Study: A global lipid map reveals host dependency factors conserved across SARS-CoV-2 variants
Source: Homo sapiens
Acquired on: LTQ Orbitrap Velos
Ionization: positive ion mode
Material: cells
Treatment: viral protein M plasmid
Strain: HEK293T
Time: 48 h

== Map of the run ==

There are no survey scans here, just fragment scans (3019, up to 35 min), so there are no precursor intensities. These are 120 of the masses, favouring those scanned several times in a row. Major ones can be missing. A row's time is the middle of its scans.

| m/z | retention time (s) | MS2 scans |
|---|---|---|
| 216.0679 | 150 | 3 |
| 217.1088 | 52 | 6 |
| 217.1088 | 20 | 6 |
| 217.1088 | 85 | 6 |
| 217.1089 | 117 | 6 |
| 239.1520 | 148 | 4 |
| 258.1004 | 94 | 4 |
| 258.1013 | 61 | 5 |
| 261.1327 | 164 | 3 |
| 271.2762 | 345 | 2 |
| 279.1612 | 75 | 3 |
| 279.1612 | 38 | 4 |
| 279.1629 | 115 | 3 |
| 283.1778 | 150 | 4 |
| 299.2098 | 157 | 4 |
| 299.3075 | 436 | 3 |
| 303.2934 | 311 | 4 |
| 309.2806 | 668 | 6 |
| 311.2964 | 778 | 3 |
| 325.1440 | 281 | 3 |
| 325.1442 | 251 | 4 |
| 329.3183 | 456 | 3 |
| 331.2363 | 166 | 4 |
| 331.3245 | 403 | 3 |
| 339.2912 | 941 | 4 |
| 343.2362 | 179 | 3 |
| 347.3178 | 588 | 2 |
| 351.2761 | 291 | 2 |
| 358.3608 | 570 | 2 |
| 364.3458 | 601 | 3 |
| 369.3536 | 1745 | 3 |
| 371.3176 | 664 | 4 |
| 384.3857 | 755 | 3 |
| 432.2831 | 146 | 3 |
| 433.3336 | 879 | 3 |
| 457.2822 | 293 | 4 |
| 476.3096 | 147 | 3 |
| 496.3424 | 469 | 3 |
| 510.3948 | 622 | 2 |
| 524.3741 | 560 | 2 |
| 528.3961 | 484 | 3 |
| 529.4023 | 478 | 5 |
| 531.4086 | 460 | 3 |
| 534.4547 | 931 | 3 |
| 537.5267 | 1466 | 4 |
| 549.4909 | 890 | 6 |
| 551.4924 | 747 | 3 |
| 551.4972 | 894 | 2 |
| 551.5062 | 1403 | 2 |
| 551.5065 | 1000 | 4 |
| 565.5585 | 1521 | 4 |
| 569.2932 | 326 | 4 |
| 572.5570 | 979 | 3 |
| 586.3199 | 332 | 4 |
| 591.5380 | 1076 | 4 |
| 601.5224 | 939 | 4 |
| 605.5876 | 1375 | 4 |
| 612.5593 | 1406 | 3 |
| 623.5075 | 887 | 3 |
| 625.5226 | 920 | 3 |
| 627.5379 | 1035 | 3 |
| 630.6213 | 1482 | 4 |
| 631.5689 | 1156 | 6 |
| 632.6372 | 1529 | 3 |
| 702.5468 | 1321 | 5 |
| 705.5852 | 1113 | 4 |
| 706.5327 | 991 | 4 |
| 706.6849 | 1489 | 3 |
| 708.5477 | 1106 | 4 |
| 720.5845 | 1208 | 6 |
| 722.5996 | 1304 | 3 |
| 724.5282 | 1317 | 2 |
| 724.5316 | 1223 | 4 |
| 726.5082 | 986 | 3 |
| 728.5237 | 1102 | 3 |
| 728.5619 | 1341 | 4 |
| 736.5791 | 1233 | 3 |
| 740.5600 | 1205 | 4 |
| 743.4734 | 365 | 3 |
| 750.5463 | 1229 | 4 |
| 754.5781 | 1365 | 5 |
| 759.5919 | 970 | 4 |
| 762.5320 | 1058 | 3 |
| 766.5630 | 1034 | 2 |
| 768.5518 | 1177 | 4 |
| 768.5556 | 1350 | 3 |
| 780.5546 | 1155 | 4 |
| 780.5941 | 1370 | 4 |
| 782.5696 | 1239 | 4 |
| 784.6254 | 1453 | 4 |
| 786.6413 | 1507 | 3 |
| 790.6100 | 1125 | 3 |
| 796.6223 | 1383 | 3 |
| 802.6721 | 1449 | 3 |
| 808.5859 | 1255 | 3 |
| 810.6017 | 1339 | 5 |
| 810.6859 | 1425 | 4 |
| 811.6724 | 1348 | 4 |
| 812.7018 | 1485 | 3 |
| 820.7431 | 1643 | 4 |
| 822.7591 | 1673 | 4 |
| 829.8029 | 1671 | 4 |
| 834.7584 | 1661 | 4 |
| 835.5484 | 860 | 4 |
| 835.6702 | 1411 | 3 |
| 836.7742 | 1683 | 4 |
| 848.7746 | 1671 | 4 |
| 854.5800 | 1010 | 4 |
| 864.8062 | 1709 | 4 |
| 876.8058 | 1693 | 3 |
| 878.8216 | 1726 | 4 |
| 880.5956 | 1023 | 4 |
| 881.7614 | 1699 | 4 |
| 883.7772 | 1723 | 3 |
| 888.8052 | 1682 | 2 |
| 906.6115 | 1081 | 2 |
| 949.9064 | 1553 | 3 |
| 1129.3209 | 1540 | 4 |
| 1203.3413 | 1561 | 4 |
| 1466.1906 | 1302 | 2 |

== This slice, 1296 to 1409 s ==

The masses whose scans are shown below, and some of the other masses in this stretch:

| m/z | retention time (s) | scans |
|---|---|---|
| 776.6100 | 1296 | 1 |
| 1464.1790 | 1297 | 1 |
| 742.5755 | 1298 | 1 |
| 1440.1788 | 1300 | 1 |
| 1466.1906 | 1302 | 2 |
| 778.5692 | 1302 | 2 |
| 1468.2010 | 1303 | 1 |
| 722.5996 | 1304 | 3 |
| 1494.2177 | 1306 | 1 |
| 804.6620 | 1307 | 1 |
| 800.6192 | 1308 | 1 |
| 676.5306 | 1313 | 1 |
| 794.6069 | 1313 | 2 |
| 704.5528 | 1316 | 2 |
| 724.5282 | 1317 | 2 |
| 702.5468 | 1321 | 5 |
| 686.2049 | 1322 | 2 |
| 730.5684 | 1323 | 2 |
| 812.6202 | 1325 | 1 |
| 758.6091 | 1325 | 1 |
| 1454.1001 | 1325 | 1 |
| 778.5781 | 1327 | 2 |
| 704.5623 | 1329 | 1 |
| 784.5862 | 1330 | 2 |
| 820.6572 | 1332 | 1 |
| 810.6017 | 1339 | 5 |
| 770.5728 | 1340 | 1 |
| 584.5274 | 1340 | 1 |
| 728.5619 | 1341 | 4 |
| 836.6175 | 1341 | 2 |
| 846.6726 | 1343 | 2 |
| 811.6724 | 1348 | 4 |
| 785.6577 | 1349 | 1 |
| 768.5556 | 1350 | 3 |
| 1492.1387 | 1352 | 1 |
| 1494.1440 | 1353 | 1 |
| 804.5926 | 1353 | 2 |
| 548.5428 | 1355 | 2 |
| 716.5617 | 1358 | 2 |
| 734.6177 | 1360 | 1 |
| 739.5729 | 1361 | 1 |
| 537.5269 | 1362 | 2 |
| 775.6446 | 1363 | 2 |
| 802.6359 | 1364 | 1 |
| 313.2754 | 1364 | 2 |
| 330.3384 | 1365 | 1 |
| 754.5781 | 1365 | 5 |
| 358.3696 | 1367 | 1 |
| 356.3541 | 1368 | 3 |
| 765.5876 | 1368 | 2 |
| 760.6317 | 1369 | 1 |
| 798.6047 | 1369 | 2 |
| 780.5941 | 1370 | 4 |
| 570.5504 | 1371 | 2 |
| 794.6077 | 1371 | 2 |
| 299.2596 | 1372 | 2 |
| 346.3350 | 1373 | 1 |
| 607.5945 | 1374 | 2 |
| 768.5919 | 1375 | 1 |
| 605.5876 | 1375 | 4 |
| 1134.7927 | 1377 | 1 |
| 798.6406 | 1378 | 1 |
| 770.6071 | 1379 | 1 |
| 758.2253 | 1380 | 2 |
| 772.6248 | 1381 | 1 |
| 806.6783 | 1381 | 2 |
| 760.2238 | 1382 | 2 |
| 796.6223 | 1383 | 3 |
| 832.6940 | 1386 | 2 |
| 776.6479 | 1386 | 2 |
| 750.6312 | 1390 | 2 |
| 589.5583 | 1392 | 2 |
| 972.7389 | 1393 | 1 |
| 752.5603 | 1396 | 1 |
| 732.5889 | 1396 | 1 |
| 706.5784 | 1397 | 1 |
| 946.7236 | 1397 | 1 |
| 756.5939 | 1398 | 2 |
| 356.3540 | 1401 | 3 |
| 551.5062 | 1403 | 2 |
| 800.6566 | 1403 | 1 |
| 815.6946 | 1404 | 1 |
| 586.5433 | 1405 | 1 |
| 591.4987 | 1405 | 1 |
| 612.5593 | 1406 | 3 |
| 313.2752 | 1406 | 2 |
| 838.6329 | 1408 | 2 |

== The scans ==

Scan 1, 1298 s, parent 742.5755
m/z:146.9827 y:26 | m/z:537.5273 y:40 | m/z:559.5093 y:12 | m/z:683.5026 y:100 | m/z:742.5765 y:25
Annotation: Best ion formula, uncertain: C40H82NNaO7P+. Class: Glycerophospholipids.
Peak formulas, by exact mass: 742.5765: precursor; 683.5026: C37H73NaO7P+; 559.5093: C35H68NaO3+; 537.5273: C35H69O3+; 146.9827: C2H5NaO4P+

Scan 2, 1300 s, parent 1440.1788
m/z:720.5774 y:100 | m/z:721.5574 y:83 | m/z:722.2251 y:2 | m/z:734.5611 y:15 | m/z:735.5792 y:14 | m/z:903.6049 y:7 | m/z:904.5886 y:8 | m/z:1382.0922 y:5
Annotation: Best ion formula, uncertain: C80H165N2O14P2+. This ion alone may not settle the call. Much of the strong signal is not assigned to this ion.

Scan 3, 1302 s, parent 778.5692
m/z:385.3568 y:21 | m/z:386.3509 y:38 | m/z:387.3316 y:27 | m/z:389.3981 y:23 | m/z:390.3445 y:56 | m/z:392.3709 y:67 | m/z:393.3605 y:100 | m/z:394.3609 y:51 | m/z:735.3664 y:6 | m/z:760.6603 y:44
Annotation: Best ion formula, uncertain: C45H79NO7P+. The selected precursor is its M+2 isotope peak.

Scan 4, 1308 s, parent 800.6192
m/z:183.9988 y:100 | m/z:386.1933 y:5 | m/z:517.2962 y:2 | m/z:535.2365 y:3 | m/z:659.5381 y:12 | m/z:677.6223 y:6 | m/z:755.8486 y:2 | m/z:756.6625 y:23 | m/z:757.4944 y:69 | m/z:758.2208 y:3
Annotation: Ion formula C45H87NO8P+; adduct and structure open. A better scan would help confirm this.

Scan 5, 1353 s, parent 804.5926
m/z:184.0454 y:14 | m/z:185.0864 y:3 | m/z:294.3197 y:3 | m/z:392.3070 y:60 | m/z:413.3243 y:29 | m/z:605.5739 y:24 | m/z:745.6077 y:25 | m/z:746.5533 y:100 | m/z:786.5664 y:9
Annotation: Best ion formula, uncertain: C47H83NO7P+. A better scan would help confirm this.
Peak formulas, by exact mass: 746.5533: C44H77NO6P+

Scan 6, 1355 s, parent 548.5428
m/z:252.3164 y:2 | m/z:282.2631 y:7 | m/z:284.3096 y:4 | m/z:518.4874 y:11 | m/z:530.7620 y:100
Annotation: Ion formula C36H70NO2+; adduct and structure open. A better scan would help confirm this. Much of the strong signal is not assigned to this ion.

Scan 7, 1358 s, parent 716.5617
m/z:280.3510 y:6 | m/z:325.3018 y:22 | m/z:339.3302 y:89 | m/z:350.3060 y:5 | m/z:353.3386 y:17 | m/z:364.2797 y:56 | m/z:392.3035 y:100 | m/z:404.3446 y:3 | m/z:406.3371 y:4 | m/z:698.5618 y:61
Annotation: Best ion formula, uncertain: C40H79NO7P+.

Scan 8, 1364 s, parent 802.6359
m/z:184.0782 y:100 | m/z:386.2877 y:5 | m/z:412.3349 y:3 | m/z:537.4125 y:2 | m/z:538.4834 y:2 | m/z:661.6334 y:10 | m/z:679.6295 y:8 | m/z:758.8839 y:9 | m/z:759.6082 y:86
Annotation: Best ion formula, uncertain: C45H89NO8P+. Much of the strong signal is not assigned to this ion.

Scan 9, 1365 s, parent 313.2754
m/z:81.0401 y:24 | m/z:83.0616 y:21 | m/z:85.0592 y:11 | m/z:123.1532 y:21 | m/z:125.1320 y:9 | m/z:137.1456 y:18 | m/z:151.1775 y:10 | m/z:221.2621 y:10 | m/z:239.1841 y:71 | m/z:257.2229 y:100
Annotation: Ion formula C19H37O3+; adduct and structure open. A better scan would help confirm this. Much of the strong signal is not assigned to this ion.

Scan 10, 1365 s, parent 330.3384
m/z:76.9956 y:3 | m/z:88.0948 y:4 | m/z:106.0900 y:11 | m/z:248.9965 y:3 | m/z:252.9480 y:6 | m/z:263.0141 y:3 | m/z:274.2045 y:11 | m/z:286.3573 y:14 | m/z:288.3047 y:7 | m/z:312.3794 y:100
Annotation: Best ion formula, uncertain: C20H44NO2+. Much of the strong signal is not assigned to this ion.

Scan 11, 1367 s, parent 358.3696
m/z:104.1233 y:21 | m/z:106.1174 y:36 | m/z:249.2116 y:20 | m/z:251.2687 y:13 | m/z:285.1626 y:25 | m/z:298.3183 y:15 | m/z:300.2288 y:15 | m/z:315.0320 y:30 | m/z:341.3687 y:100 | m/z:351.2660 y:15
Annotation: Ion formula C22H48NO2+; adduct and structure open. Much of the strong signal is not assigned to this ion.

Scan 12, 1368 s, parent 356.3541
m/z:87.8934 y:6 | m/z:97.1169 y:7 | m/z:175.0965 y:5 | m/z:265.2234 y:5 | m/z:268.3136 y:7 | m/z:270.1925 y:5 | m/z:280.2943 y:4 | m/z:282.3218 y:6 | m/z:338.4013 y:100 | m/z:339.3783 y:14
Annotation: Best ion formula, uncertain: C22H46NO2+. Much of the strong signal is not assigned to this ion.

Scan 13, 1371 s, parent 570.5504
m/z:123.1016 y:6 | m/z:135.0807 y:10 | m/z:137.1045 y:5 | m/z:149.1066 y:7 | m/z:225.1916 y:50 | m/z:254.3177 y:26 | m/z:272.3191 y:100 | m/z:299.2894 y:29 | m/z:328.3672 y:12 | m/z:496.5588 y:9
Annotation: Best ion formula, uncertain: C35H72NO4+. A better scan would help confirm this. Much of the strong signal is not assigned to this ion.

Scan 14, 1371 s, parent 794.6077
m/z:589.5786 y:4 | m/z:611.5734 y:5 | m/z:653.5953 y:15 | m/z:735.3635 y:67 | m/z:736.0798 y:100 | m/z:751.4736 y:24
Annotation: Ion formula C44H86NNaO7P+; adduct and structure open. A better scan would help confirm this. Much of the strong signal is not assigned to this ion.

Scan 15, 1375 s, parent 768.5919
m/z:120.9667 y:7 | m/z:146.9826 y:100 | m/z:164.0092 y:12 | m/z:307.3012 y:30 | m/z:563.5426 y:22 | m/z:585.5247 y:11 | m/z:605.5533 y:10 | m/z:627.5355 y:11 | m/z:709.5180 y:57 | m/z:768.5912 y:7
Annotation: A weak lead: PC O-34:1, C42H84NO7P, [M+Na]+.
Peak formulas, by exact mass: 768.5912: precursor; 709.5180: C39H75NaO7P+; 585.5247: C37H70NaO3+; 307.3012: C21H39O+; 164.0092: C2H8NNaO4P+; 146.9826: C2H5NaO4P+

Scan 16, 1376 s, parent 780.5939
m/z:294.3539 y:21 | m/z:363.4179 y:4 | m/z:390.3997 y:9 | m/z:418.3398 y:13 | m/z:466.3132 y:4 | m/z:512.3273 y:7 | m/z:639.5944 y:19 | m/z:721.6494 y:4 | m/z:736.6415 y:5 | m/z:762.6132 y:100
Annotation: Best ion formula, uncertain: C45H83NO7P+. Much of the strong signal is not assigned to this ion.

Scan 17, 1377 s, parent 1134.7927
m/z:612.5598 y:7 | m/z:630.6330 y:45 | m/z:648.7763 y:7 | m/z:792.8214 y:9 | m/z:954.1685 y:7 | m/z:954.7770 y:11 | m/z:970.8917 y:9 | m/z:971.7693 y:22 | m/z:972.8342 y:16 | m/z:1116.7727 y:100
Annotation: Best ion formula, uncertain: C60H112NO18+.

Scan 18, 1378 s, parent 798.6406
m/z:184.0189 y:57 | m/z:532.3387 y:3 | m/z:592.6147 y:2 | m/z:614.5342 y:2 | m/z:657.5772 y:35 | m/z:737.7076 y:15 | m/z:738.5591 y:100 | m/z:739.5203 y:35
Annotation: Ion formula C46H89NO7P+; adduct and structure open. A better scan would help confirm this.
Peak formulas, by exact mass: 738.5591: C43H79O7P+•

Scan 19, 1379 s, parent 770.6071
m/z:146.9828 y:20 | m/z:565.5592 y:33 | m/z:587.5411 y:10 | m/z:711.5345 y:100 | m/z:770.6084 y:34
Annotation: Likely formula C42H86NO7P ([M+Na]+, ion C42H86NNaO7P+).
Peak formulas, by exact mass: 770.6084: precursor; 711.5345: C39H77NaO7P+; 565.5592: C37H73O3+; 146.9828: C2H5NaO4P+

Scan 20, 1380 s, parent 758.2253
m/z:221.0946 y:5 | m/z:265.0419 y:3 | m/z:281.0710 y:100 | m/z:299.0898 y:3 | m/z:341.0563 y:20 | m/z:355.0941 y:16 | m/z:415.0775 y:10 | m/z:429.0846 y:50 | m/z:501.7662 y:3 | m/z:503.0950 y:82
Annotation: Likely siloxane background ion. A better scan would help confirm this.

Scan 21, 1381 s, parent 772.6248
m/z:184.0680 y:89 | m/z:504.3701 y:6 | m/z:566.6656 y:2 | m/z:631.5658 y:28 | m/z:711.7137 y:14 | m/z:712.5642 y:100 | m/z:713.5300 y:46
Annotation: Best ion formula, uncertain: C44H87NO7P+. A better scan would help confirm this.

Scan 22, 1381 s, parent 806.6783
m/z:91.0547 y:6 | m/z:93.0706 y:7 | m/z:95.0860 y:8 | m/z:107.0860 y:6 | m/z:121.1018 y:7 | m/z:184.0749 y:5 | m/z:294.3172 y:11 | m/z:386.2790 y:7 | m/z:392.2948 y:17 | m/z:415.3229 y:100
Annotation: Small ions: 121.1018 C9H13+, 107.0860 C8H11+, 95.0860 C7H11+, 93.0706 C7H9+, 91.0547 C7H7+. No confident formula. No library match.

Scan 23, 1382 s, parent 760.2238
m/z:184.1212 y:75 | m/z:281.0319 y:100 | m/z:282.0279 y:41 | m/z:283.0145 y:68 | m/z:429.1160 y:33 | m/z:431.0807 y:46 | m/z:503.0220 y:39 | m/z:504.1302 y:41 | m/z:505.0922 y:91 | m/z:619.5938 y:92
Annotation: Likely siloxane background ion. A better scan would help confirm this.

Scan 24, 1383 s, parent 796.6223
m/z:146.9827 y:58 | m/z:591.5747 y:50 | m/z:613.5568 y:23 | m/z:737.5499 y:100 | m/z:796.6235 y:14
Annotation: Best ion formula, uncertain: C44H88NNaO7P+.
Peak formulas, by exact mass: 796.6235: precursor; 737.5499: C41H79NaO7P+; 591.5747: C39H75O3+; 146.9827: C2H5NaO4P+

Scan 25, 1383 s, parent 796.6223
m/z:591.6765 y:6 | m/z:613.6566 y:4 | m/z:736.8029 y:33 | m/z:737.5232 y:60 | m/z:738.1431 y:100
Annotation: Best ion formula, uncertain: C44H88NNaO7P+. A better scan would help confirm this. Much of the strong signal is not assigned to this ion.

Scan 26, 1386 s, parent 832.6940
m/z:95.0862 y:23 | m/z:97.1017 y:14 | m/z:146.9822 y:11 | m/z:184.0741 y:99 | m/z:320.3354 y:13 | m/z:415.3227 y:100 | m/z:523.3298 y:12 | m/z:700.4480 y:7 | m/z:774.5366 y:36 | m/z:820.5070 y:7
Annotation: Small ions: 97.1017 C7H13+, 95.0862 C7H11+. No confident formula. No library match.

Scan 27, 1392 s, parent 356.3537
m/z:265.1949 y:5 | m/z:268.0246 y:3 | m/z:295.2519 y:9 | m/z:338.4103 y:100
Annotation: Best ion formula, uncertain: C22H46NO2+. Much of the strong signal is not assigned to this ion.

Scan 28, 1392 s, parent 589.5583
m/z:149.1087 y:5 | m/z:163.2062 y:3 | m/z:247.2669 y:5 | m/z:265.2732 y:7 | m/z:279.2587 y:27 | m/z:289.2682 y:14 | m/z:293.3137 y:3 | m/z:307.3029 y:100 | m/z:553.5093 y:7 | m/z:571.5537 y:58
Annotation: Best ion formula, uncertain: C39H73O3+. A better scan would help confirm this. Much of the strong signal is not assigned to this ion.

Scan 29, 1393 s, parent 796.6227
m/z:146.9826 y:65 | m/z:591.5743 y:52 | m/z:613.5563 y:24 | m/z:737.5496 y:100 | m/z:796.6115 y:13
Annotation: Best ion formula, uncertain: C44H88NNaO7P+. Class: Glycerophospholipids.
Peak formulas, by exact mass: 737.5496: C41H79NaO7P+; 613.5563: C39H74NaO3+; 591.5743: C39H75O3+; 146.9826: C2H5NaO4P+

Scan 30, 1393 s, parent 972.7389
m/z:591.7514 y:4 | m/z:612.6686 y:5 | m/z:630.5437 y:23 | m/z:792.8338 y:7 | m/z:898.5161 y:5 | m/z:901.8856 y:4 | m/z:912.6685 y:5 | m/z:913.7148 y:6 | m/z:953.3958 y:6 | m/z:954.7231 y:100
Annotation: Best ion formula, uncertain: C54H102NO13+.

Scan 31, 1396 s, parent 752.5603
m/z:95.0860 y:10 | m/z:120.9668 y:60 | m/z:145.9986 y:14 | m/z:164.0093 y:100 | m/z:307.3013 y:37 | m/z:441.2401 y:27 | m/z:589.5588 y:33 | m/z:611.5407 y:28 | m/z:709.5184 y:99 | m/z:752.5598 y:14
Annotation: Likely formula C41H80NO7P ([M+Na]+, ion C41H80NNaO7P+). A better scan would help confirm this.
Peak formulas, by exact mass: 752.5598: precursor; 709.5184: C39H75NaO7P+; 611.5407: C39H72NaO3+; 589.5588: C39H73O3+; 441.2401: C21H39NaO6P+; 307.3013: C21H39O+; 164.0093: C2H8NNaO4P+; 145.9986: C2H6NNaO3P+; 95.0860: C7H11+

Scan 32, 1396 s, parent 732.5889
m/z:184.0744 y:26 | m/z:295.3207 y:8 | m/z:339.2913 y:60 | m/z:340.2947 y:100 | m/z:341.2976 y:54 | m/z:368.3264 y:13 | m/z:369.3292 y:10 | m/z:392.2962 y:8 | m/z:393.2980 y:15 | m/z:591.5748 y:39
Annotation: No confident formula. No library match.

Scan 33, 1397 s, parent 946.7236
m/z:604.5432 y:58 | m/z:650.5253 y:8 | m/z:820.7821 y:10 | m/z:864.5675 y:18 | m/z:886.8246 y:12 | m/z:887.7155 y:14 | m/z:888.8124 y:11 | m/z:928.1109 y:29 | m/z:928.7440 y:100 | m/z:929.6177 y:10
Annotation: Best ion formula, uncertain: C52H100NO13+. A better scan would help confirm this. Much of the strong signal is not assigned to this ion.

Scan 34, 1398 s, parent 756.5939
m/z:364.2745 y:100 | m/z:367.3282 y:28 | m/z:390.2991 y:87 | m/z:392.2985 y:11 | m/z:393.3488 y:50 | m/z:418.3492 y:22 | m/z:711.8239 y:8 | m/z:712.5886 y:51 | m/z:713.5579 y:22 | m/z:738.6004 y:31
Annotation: Ion formula C43H83NO7P+; adduct and structure open. A better scan would help confirm this.

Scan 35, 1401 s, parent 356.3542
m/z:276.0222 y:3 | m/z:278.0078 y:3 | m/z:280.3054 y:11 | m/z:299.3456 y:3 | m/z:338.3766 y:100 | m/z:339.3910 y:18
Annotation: Ion formula C22H46NO2+; adduct and structure open. Much of the strong signal is not assigned to this ion.

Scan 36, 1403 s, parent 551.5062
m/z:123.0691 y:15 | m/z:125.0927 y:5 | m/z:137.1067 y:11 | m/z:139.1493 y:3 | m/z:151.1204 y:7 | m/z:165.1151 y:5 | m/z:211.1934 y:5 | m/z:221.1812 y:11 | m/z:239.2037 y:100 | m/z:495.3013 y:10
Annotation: Ion formula C35H67O4+; adduct and structure open. A better scan would help confirm this. Much of the strong signal is not assigned to this ion.

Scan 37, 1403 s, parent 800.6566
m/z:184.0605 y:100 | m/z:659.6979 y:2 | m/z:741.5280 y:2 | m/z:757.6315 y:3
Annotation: Likely formula C46H90NO7P ([M+H]+, ion C46H91NO7P+). A better scan would help confirm this.
Peak formulas, by exact mass: 184.0605: C8H10NO4+

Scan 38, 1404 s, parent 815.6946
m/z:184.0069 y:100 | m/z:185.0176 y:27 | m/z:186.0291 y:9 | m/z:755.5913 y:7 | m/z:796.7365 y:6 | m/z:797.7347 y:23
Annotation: Best ion formula, uncertain: C47H94N2O6P+. The selected precursor is its M+2 isotope peak.

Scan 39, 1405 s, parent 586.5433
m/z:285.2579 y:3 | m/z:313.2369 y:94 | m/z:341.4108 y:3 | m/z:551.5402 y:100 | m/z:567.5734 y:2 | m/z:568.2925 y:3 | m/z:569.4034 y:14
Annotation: Best ion formula, uncertain: C35H72NO5+. A better scan would help confirm this. Much of the strong signal is not assigned to this ion.

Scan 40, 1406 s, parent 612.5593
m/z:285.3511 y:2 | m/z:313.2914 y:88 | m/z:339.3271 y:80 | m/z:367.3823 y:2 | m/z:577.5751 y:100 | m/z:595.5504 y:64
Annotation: Best ion formula, uncertain: C37H74NO5+.
Peak formulas, by exact mass: 339.3271: C22H43O2+; 313.2914: C23H37+

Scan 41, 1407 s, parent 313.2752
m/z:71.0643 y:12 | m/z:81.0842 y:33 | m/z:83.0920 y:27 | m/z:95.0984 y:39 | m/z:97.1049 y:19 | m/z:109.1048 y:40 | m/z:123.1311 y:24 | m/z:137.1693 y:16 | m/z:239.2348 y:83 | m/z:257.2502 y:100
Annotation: Best ion formula, uncertain: C19H37O3+. Much of the strong signal is not assigned to this ion.

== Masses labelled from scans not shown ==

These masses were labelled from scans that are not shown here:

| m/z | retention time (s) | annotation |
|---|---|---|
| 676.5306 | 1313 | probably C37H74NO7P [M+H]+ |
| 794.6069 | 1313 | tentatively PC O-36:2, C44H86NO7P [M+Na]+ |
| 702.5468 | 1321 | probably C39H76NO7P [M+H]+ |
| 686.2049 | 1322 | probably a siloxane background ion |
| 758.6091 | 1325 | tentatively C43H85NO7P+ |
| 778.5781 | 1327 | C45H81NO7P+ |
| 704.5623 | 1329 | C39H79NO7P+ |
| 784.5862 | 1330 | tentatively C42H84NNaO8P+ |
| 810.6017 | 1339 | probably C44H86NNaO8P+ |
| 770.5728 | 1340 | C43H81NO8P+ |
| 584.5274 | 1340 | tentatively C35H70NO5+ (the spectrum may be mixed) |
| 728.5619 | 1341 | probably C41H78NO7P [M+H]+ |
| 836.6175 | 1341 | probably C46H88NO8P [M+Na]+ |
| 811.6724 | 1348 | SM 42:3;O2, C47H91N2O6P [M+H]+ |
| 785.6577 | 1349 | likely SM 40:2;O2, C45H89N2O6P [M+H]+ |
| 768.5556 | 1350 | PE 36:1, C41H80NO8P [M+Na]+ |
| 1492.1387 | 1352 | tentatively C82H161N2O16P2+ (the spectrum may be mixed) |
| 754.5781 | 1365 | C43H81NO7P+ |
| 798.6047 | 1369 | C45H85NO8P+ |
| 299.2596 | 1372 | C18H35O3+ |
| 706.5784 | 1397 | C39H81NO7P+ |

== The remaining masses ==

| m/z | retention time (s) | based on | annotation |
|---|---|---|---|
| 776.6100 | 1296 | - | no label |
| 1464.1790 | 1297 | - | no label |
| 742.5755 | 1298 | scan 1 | tentatively C40H82NNaO7P+ |
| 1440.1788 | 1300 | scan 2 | tentatively C80H165N2O14P2+ (the spectrum may be mixed) |
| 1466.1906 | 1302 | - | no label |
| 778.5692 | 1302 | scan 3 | perhaps an isotope peak of C45H79NO7P+ |
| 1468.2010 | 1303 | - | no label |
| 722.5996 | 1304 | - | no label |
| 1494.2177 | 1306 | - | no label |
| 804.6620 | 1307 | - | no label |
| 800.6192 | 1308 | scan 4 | probably C45H87NO8P+ |
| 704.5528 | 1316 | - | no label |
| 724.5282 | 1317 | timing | probably [M+Na]+ of the molecule that gives 702.5468 (C39H76NO7P) |
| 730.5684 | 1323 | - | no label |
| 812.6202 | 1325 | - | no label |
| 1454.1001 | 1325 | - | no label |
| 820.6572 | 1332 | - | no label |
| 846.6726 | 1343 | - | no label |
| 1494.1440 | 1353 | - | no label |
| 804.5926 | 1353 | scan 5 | tentatively C47H83NO7P+ |
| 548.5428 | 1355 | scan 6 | probably C36H70NO2+ (the spectrum may be mixed) |
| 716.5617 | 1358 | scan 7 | tentatively C40H79NO7P+ |
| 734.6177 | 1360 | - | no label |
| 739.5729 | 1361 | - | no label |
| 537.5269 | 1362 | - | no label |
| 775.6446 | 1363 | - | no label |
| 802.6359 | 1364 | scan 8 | tentatively C45H89NO8P+ (the spectrum may be mixed) |
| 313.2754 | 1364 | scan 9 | probably C19H37O3+ (the spectrum may be mixed) |
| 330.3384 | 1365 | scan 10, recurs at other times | tentatively C20H44NO2+ (the spectrum may be mixed) (perhaps background, or a peak's tail) |
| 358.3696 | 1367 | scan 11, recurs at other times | probably C22H48NO2+ (the spectrum may be mixed) (perhaps background, or a peak's tail) |
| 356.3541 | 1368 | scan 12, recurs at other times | tentatively C22H46NO2+ (the spectrum may be mixed) (perhaps background, or a peak's tail) |
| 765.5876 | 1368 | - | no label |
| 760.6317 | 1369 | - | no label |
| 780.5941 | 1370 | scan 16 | tentatively C45H83NO7P+ (the spectrum may be mixed) |
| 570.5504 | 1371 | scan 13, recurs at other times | tentatively C35H72NO4+ (the spectrum may be mixed) (perhaps background, or a peak's tail) |
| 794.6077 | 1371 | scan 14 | probably C44H86NNaO7P+ (the spectrum may be mixed) |
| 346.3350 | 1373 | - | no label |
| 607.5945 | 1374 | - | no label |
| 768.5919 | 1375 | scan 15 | tentatively PC O-34:1, C42H84NO7P [M+Na]+ |
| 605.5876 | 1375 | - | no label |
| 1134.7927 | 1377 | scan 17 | tentatively C60H112NO18+ |
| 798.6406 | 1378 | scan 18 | probably C46H89NO7P+ |
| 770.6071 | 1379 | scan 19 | probably C42H86NO7P [M+Na]+ |
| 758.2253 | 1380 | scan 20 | probably a siloxane background ion |
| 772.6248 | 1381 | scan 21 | tentatively C44H87NO7P+ |
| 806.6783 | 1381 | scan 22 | no label |
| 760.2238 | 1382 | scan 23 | probably a siloxane background ion |
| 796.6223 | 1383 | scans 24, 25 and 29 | tentatively C44H88NNaO7P+ |
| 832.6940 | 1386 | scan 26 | no label |
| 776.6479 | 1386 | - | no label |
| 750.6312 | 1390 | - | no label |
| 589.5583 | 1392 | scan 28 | tentatively C39H73O3+ (the spectrum may be mixed) |
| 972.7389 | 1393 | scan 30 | tentatively C54H102NO13+ |
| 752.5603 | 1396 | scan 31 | probably C41H80NO7P [M+Na]+ |
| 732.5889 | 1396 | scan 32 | no label |
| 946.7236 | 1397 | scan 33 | tentatively C52H100NO13+ (the spectrum may be mixed) |
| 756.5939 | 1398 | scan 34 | probably C43H83NO7P+ |
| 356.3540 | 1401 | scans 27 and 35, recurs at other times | tentatively C22H46NO2+ (the spectrum may be mixed) (perhaps background, or a peak's tail) |
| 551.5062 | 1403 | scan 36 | probably C35H67O4+ (the spectrum may be mixed) |
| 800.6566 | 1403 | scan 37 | probably C46H90NO7P [M+H]+ |
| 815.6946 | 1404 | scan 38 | perhaps an isotope peak of C47H94N2O6P+ |
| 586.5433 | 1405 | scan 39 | tentatively C35H72NO5+ (the spectrum may be mixed) |
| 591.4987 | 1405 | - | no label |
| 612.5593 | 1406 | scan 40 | tentatively C37H74NO5+ |
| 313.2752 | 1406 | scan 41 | tentatively C19H37O3+ (the spectrum may be mixed) |
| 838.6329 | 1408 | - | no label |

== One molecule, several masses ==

- At 1321 s, 2 masses probably come from one molecule, C39H76NO7P: 702.5468 [M+H]+ and 724.5282 [M+Na]+.